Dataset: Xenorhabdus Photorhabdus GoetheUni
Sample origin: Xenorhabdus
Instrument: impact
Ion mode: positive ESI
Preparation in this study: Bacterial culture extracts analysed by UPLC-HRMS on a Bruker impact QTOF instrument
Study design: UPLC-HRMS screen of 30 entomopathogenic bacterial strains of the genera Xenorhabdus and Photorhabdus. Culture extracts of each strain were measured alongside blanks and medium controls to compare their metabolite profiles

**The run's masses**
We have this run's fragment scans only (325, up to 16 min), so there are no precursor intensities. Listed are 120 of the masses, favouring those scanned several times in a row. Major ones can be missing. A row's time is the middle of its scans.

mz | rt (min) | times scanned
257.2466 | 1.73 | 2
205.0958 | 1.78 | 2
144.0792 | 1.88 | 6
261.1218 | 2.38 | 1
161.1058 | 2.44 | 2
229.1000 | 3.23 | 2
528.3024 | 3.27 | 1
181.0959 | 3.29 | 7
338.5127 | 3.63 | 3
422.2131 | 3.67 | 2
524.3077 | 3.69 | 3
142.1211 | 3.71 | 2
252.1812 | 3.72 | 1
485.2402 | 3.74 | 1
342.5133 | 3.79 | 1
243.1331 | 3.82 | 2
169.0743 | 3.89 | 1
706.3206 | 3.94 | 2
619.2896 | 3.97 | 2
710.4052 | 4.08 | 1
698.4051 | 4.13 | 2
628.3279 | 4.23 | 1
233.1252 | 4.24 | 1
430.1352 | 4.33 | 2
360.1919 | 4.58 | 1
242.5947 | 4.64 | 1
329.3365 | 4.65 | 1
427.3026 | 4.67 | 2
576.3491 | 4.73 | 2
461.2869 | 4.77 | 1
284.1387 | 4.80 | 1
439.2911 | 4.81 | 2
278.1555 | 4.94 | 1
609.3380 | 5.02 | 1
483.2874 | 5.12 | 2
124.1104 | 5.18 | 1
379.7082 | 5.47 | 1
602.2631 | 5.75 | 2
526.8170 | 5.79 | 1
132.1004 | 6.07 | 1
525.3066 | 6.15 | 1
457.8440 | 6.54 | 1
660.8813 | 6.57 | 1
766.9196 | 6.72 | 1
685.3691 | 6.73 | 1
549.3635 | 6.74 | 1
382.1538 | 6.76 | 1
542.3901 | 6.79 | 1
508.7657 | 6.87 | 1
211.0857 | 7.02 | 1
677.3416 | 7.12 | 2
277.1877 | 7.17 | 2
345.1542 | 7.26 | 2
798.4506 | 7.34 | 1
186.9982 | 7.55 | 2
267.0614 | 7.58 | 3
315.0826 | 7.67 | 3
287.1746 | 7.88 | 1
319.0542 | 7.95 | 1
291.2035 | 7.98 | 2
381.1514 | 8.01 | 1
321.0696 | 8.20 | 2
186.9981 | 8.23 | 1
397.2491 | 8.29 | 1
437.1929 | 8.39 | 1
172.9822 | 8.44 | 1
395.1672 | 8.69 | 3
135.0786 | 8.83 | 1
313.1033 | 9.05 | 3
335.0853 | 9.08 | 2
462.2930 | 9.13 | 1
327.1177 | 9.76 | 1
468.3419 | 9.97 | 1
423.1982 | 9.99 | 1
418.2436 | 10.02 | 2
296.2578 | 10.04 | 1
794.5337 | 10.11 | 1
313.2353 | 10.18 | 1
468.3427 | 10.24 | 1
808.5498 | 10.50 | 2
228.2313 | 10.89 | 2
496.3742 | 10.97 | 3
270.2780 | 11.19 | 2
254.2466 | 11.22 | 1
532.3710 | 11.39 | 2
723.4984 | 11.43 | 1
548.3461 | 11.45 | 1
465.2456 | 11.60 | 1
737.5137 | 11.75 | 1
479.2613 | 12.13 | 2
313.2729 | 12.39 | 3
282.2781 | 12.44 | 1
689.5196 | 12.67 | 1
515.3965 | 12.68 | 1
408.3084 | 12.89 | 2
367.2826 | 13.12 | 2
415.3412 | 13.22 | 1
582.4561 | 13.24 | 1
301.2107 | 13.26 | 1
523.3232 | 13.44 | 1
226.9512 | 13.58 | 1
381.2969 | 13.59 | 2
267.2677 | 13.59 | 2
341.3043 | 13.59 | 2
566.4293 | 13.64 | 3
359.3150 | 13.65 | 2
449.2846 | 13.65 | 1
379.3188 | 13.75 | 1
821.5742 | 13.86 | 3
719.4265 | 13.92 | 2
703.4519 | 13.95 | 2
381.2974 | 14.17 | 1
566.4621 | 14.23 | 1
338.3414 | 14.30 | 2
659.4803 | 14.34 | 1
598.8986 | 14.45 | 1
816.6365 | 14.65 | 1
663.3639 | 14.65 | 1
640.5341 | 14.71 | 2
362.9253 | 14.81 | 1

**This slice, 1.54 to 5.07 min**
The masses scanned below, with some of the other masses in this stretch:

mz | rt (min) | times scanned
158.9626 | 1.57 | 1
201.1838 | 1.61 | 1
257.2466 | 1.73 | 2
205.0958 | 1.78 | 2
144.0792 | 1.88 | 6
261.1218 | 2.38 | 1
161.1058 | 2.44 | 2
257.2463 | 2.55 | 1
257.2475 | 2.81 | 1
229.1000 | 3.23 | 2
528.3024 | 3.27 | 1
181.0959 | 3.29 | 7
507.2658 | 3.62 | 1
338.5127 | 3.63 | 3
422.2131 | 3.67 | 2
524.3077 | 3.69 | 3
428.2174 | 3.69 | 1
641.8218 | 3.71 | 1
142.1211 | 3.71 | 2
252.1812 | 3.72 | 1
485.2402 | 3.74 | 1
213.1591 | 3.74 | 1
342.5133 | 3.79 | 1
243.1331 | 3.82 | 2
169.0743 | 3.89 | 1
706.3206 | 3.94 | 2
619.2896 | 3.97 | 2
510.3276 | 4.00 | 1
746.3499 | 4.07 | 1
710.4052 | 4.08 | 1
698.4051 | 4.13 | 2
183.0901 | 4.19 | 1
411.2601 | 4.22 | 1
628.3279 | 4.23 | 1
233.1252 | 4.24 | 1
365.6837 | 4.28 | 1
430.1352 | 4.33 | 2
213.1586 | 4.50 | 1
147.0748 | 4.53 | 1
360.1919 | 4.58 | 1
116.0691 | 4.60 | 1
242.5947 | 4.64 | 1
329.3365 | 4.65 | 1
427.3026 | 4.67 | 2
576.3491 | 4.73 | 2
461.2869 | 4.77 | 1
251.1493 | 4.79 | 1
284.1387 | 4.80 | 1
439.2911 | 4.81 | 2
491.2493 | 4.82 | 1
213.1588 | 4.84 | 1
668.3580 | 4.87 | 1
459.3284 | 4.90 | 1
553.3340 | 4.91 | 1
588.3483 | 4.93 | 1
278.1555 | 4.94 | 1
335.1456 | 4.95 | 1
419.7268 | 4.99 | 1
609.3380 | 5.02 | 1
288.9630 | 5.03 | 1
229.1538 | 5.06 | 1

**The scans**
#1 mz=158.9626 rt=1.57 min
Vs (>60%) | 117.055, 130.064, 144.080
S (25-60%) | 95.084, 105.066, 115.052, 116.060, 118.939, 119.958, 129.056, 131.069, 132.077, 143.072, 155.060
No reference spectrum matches. No formula scored well.

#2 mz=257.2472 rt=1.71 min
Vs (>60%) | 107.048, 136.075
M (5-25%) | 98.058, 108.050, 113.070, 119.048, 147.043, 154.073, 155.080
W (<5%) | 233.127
Tentative composition C16H33O2+. A better scan would help confirm this. Some main peaks are unassigned, so the spectrum may be mixed.

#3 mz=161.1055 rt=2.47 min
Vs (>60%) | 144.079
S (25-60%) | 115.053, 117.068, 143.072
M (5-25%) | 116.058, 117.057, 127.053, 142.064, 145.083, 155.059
Likely Tryptamine, NCCc1c[nH]c2ccccc12 (C10H12N2, [M+H]+). A better scan would help confirm this. Confidence 0.74.
Annotated peaks: m/z 115.053 C9H7+ (loss of CH6N2); m/z 117.068 C9H9+ (loss of CH4N2); m/z 144.079 C10H10N+ (loss of NH3)
Structure candidates for C10H12N2 [M+H]+, most likely first: 74% Tryptamine, NCCc1c[nH]c2ccccc12; 26% none of these

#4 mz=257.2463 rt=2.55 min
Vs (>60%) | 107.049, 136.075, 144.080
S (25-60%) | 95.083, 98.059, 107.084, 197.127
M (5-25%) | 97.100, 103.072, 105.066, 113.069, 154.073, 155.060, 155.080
Tentative composition C16H33O2+. This spectrum alone may not be enough to confirm it. Some main peaks are unassigned, so the spectrum may be mixed.

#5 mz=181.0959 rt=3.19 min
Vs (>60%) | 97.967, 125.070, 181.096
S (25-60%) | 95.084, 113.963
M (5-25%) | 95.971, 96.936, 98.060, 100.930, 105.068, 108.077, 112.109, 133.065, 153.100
Tentative composition C9H13N2O2+. A better scan would help confirm this.

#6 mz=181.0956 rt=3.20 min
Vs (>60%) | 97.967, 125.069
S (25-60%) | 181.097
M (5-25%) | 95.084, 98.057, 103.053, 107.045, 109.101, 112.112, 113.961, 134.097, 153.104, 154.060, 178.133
Tentative composition C9H13N2O2+. A better scan would help confirm this.

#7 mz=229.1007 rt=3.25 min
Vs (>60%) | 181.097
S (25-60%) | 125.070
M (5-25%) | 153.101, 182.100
[M+H]+ of C10H16N2O2S; a weak lead is cyclo(methionylpropyl), CSCCC1NC(=O)C2CCCN2C1=O or something close to it. Confidence 0.60.
Annotated peaks: m/z 125.070 C6H9N2O+; m/z 153.101 C8H13N2O+ (loss of C2H4OS); m/z 181.097 C9H13N2O2+ (loss of CH4S)

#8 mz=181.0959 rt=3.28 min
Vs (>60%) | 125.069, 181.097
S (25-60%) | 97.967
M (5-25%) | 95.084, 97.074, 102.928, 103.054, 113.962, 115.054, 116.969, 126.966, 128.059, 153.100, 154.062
Tentative composition C9H13N2O2+. A better scan would help confirm this. Confidence 0.80.
Annotated peaks: m/z 95.084 C7H11+ (loss of C2H2N2O2); m/z 97.074 C5H9N2+ (loss of C4H4O2); m/z 103.054 C8H7+ (loss of CH6N2O2); m/z 125.069 C6H9N2O+ (loss of C3H4O); m/z 153.100 C8H13N2O+ (loss of CO); m/z 181.097 precursor

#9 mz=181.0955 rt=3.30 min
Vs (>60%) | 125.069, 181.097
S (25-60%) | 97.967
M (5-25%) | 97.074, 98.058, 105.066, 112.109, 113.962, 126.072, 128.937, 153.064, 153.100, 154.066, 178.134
Tentative composition C9H13N2O2+. A better scan would help confirm this. Confidence 0.76.
Annotated peaks: m/z 97.074 C5H9N2+ (loss of C4H4O2); m/z 98.058 C5H8NO+ (loss of C4H5NO); m/z 105.066 C3H9N2O2+ (loss of C6H4); m/z 125.069 C6H9N2O+ (loss of C3H4O); m/z 153.064 C7H9N2O2+ (loss of C2H4); m/z 153.100 C8H13N2O+ (loss of CO); m/z 181.097 precursor

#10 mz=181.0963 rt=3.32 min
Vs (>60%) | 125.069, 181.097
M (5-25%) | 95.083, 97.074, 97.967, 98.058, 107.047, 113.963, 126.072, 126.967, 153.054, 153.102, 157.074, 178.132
Tentative composition C9H13N2O2+. A better scan would help confirm this. Confidence 0.76.
Annotated peaks: m/z 95.083 C7H11+ (loss of C2H2N2O2); m/z 97.074 C5H9N2+ (loss of C4H4O2); m/z 98.058 C5H8NO+ (loss of C4H5NO); m/z 107.047 C7H7O+ (loss of C2H6N2O); m/z 125.069 C6H9N2O+ (loss of C3H4O); m/z 153.102 C8H13N2O+ (loss of CO); m/z 181.097 precursor

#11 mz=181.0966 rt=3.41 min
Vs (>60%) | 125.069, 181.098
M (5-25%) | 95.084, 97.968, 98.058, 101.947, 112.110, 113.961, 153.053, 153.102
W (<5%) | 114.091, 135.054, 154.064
Tentative composition C9H13N2O2+. A better scan would help confirm this. Confidence 0.87.
Annotated peaks: m/z 95.084 C7H11+ (loss of C2H2N2O2); m/z 98.058 C5H8NO+ (loss of C4H5NO); m/z 114.091 C6H12NO+ (loss of C3HNO); m/z 125.069 C6H9N2O+ (loss of C3H4O); m/z 135.054 C7H7N2O+ (loss of C2H6O); m/z 153.102 C8H13N2O+ (loss of CO); m/z 181.098 precursor

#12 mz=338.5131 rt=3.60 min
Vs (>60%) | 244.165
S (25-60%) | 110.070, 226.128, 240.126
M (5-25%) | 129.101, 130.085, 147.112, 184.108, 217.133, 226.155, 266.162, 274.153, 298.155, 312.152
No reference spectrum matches. No formula scored well.

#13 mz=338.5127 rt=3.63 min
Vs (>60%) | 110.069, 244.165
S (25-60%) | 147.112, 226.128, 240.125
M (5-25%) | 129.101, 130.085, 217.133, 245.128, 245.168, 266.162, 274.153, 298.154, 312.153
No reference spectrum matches. No formula scored well.

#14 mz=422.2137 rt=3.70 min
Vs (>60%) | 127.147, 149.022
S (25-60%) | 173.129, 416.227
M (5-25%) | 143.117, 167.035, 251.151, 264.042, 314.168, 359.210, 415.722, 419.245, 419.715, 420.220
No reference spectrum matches. No formula scored well. Low-mass fragments fit 127.147 C9H19+.

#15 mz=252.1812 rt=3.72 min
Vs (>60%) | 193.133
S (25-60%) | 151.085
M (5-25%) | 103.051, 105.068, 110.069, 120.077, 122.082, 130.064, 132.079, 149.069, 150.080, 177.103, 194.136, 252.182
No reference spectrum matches. No formula scored well.

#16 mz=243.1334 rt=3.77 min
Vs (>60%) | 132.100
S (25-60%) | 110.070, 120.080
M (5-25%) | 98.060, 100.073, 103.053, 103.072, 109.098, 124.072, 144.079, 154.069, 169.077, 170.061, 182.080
Tentative composition C11H19N2O4+. Confidence 0.53.
Annotated peaks: m/z 98.060 C5H8NO+; m/z 103.053 C8H7+; m/z 120.080 C8H10N+; m/z 132.100 C6H14NO2+; m/z 144.079 C10H10N+; m/z 182.080 C9H12NO3+ (loss of C2H7NO)
Structure candidates for C11H18N2O4 [M+H]+, most likely first: 28% Pyroglutamylleucine, CC(C)CC(NC(=O)C1CCC(=O)N1)C(=O)O; 72% none of these

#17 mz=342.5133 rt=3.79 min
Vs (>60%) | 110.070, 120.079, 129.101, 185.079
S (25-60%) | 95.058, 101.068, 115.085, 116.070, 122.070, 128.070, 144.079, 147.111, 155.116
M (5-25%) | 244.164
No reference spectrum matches. No formula scored well. Low-mass fragments fit 116.070 C5H10NO2+, 115.085 C5H11N2O+.

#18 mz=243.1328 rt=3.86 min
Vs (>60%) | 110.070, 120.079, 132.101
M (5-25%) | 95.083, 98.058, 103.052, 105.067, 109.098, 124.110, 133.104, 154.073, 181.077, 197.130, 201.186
Ion C11H19N2O4+, likely [M+H]+ of C11H18N2O4; structure open. A better scan would help confirm this. Confidence 0.81.
Annotated peaks: m/z 95.083 C7H11+; m/z 98.058 C5H8NO+; m/z 103.052 C8H7+; m/z 105.067 C8H9+; m/z 109.098 C8H13+; m/z 120.079 C8H10N+; m/z 124.110 C8H14N+; m/z 132.101 C6H14NO2+
Structure candidates for C11H18N2O4 [M+H]+, most likely first: 10% Pyroglutamylleucine, CC(C)CC(NC(=O)C1CCC(=O)N1)C(=O)O; 4% CC(C)CC1NC(=O)C(CCC(=O)O)NC1=O; 86% none of these

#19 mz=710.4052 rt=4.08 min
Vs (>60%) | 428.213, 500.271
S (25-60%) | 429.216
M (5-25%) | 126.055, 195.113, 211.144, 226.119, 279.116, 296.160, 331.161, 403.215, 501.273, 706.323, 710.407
Tentative composition C33H56N7O10+. Confidence 0.60.
Annotated peaks: m/z 126.055 C6H8NO2+; m/z 195.113 C10H15N2O2+; m/z 710.407 precursor

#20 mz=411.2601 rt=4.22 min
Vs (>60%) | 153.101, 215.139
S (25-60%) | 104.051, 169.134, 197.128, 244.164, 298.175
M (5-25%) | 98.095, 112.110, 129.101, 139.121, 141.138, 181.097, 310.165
Tentative composition C20H35N4O5+. Confidence 0.77.
Annotated peaks: m/z 98.095 C6H12N+; m/z 112.110 C7H14N+; m/z 129.101 C6H13N2O+; m/z 139.121 C8H15N2+; m/z 141.138 C8H17N2+; m/z 153.101 C8H13N2O+; m/z 169.134 C9H17N2O+; m/z 181.097 C9H13N2O2+; m/z 197.128 C10H17N2O2+; m/z 215.139 C10H19N2O3+; m/z 244.164 C11H22N3O3+

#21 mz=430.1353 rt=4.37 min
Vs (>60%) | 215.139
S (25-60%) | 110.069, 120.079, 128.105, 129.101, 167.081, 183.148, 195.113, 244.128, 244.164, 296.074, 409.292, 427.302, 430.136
Ion C19H20N5O7+, likely [M+H]+ of C19H19N5O7; structure open. A better scan would help confirm this. Confidence 0.79.
Annotated peaks: m/z 110.069 C5H8N3+; m/z 120.079 C8H10N+; m/z 128.105 C7H14NO+; m/z 129.101 C6H13N2O+; m/z 167.081 C8H11N2O2+; m/z 195.113 C15H15+; m/z 430.136 precursor
Structure candidates for C19H19N5O7 [M+H]+, most likely first: 44% O=c1[nH]c(=O)c2nc(-c3c[nH]c4ccccc34)c(=O)n(CC(O)C(O)C(O)CO)c2[nH]1; 56% none of these

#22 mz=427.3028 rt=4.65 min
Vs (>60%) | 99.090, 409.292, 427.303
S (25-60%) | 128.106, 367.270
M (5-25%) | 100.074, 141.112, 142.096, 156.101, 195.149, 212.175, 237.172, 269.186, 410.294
Likely leupeptin, CC(=O)NC(CC(C)C)C(=O)NC(CC(C)C)C(=O)NC(C=O)CCCNC(=N)N or a close isomer (C20H38N6O4, [M+H]+). Confidence 0.79.
Annotated peaks: m/z 99.090 C5H11N2+; m/z 100.074 C5H10NO+; m/z 128.106 C7H14NO+; m/z 141.112 C6H13N4+; m/z 142.096 C6H12N3O+; m/z 156.101 C8H14NO2+; m/z 195.149 C11H19N2O+; m/z 367.270 C19H35N4O3+ (loss of CH4N2O); m/z 409.292 C20H37N6O3+ (loss of H2O); m/z 427.303 precursor
Structure candidates for C20H38N6O4 [M+H]+, most likely first: 24% leupeptin, CC(=O)NC(CC(C)C)C(=O)NC(CC(C)C)C(=O)NC(C=O)CCCNC(=N)N; 3% Acetyl-leucyl-isoleucyl-argininal, CCC(C)C(NC(=O)C(CC(C)C)NC(C)=O)C(=O)NC(C=O)CCCNC(=N)N; 73% none of these

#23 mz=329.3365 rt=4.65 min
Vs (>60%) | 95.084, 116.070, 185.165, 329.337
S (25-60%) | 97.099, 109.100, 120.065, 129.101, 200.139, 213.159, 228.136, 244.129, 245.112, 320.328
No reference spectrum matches. No formula scored well. Low-mass fragments fit 116.070 C5H10NO2+, 97.099 C7H13+.

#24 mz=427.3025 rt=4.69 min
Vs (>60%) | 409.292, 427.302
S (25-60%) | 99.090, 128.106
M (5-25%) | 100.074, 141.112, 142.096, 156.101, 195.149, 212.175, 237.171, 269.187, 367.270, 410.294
[M+H]+ of C20H38N6O4. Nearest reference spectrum leupeptin, CC(=O)NC(CC(C)C)C(=O)NC(CC(C)C)C(=O)NC(C=O)CCCN=C(N)N; the fit is partial, so an isomer is as likely.
Annotated peaks: m/z 99.090 C5H11N2+; m/z 100.074 C5H10NO+; m/z 128.106 C7H14NO+; m/z 141.112 C6H13N4+; m/z 142.096 C6H12N3O+; m/z 156.101 C8H14NO2+; m/z 195.149 C11H19N2O+; m/z 237.171 C12H21N4O+; m/z 367.270 C19H35N4O3+ (loss of CH4N2O); m/z 409.292 C20H37N6O3+ (loss of H2O); m/z 427.302 precursor

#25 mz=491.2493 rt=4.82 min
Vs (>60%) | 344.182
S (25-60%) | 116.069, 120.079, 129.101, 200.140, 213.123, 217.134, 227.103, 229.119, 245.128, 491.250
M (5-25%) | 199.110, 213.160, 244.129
Ion C24H35N4O7+, likely [M+H]+ of C24H34N4O7; structure open. Confidence 0.84. Likely class: Polypeptides. A better scan would help confirm this.
Annotated peaks: m/z 116.069 C5H10NO2+; m/z 120.079 C8H10N+; m/z 129.101 C6H13N2O+; m/z 199.110 C14H15O+; m/z 213.123 C10H17N2O3+; m/z 213.160 C16H21+; m/z 217.134 C13H17N2O+; m/z 229.119 C15H17O2+; m/z 491.250 precursor
Structure candidates for C24H34N4O7 [M+H]+, most likely first: 18% CC(C)C(NC(=O)C(CCC(=O)O)NC(=O)C1CCCN1C(=O)C(N)Cc1ccccc1)C(=O)O (in silico); 82% none of these

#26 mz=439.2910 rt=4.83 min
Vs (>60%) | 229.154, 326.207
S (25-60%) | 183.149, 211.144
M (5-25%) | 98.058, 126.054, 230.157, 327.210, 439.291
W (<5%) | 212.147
Ion C22H39N4O5+, likely [M+H]+ of C22H38N4O5; structure open. Confidence 0.99.
Annotated peaks: m/z 98.058 C5H8NO+; m/z 126.054 C6H8NO2+; m/z 183.149 C10H19N2O+; m/z 211.144 C11H19N2O2+; m/z 439.291 precursor
Structure candidates for C22H38N4O5 [M+H]+, most likely first: 9% CC(C)CC(N)C(=O)N1CCCC1C(=O)N1CCCC1C(=O)NC(CC(C)C)C(=O)O; 7% CCC(C)C(N)C(=O)N1CCCC1C(=O)N1CCCC1C(=O)NC(CC(C)C)C(=O)O (in silico); 4% CCC(C)C(NC(=O)C1CCCN1C(=O)C1CCCN1C(=O)C(N)CC(C)C)C(=O)O (in silico); 4% CCC(C)C(N)C(=O)N1CCCC1C(=O)N1CCCC1C(=O)NC(C(=O)O)C(C)CC (in silico); 76% none of these

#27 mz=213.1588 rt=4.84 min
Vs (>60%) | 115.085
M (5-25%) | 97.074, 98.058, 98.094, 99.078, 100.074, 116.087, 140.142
The ion is C11H21N2O2+. Confidence 1.00. Likely class: Carboxylic acids and derivatives.
Annotated peaks: m/z 97.074 C5H9N2+; m/z 98.058 C5H8NO+; m/z 98.094 C6H12N+; m/z 99.078 C6H11O+; m/z 100.074 C5H10NO+; m/z 115.085 C5H11N2O+ (loss of C6H10O); m/z 140.142 C9H18N+ (loss of C2H3NO2)

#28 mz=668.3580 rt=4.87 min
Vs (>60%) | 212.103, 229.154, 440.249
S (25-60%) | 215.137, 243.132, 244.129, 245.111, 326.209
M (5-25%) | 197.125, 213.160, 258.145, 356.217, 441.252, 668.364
Ion C30H50N7O10+, likely [M+H]+ of C30H49N7O10; structure open. A better scan would help confirm this. Confidence 0.87.
Annotated peaks: m/z 215.137 C10H19N2O3+

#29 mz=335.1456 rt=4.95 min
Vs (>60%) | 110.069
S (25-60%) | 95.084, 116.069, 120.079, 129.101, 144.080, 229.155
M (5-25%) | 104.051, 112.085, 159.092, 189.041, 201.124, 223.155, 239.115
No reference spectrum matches. No formula scored well. Low-mass fragments fit 116.069 C5H10NO2+.

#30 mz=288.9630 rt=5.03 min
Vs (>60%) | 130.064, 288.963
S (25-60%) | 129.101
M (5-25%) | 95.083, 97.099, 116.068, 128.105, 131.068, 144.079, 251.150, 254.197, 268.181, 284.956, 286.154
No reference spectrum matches. No formula scored well.

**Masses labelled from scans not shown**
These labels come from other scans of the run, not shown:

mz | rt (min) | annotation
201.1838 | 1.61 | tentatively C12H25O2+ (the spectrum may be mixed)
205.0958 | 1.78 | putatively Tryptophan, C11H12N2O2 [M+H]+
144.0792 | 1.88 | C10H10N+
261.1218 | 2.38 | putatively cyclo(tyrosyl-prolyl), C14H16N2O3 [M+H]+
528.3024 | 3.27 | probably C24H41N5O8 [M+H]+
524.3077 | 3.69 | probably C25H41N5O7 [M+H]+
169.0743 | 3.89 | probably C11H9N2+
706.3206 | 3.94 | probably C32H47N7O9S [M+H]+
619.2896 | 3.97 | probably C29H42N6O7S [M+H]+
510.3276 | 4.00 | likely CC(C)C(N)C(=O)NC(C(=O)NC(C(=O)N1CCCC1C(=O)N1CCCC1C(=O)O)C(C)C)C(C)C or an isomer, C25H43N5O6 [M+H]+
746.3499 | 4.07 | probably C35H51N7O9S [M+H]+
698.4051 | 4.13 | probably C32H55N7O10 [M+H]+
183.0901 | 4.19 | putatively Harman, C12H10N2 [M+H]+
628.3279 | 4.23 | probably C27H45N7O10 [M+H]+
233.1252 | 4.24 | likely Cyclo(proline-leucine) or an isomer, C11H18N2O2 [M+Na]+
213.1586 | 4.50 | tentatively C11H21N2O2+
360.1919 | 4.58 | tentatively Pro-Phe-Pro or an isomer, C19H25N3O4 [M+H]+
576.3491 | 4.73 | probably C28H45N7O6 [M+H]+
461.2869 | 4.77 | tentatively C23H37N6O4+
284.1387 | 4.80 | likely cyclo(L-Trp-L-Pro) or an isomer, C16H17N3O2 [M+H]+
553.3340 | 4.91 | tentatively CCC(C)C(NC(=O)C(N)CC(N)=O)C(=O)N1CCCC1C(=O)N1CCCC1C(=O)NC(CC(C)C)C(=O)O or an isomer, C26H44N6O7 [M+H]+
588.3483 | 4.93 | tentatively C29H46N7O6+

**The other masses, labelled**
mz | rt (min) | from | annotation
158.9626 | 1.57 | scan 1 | unknown
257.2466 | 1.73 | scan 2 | tentatively C16H33O2+ (the spectrum may be mixed)
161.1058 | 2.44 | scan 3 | likely Tryptamine, C10H12N2 [M+H]+
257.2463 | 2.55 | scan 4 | tentatively C16H33O2+ (the spectrum may be mixed)
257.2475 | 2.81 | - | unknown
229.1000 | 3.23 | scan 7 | tentatively cyclo(methionylpropyl) or an isomer, C10H16N2O2S [M+H]+
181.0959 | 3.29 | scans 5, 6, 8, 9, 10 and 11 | tentatively C9H13N2O2+
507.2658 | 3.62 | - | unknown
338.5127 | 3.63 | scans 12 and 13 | unknown
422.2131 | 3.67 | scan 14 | unknown
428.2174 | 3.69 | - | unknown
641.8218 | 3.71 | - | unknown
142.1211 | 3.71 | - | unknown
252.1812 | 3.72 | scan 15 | unknown
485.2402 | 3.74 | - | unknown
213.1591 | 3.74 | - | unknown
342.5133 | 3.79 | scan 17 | unknown
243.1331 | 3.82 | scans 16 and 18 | probably C11H18N2O4 [M+H]+
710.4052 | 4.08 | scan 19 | tentatively C33H56N7O10+
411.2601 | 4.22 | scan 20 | tentatively C20H35N4O5+
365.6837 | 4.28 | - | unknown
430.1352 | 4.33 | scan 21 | probably C19H19N5O7 [M+H]+
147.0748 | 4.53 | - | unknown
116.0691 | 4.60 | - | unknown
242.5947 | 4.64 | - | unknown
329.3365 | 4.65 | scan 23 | unknown
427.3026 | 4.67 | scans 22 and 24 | likely leupeptin or an isomer, C20H38N6O4 [M+H]+
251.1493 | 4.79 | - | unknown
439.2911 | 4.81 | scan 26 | probably C22H38N4O5 [M+H]+
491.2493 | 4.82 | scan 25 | probably C24H34N4O7 [M+H]+
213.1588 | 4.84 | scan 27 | C11H21N2O2+
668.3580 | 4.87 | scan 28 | probably C30H49N7O10 [M+H]+
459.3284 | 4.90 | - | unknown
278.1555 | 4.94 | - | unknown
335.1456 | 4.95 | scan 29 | unknown
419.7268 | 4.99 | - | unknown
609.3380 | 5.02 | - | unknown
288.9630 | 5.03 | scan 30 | unknown
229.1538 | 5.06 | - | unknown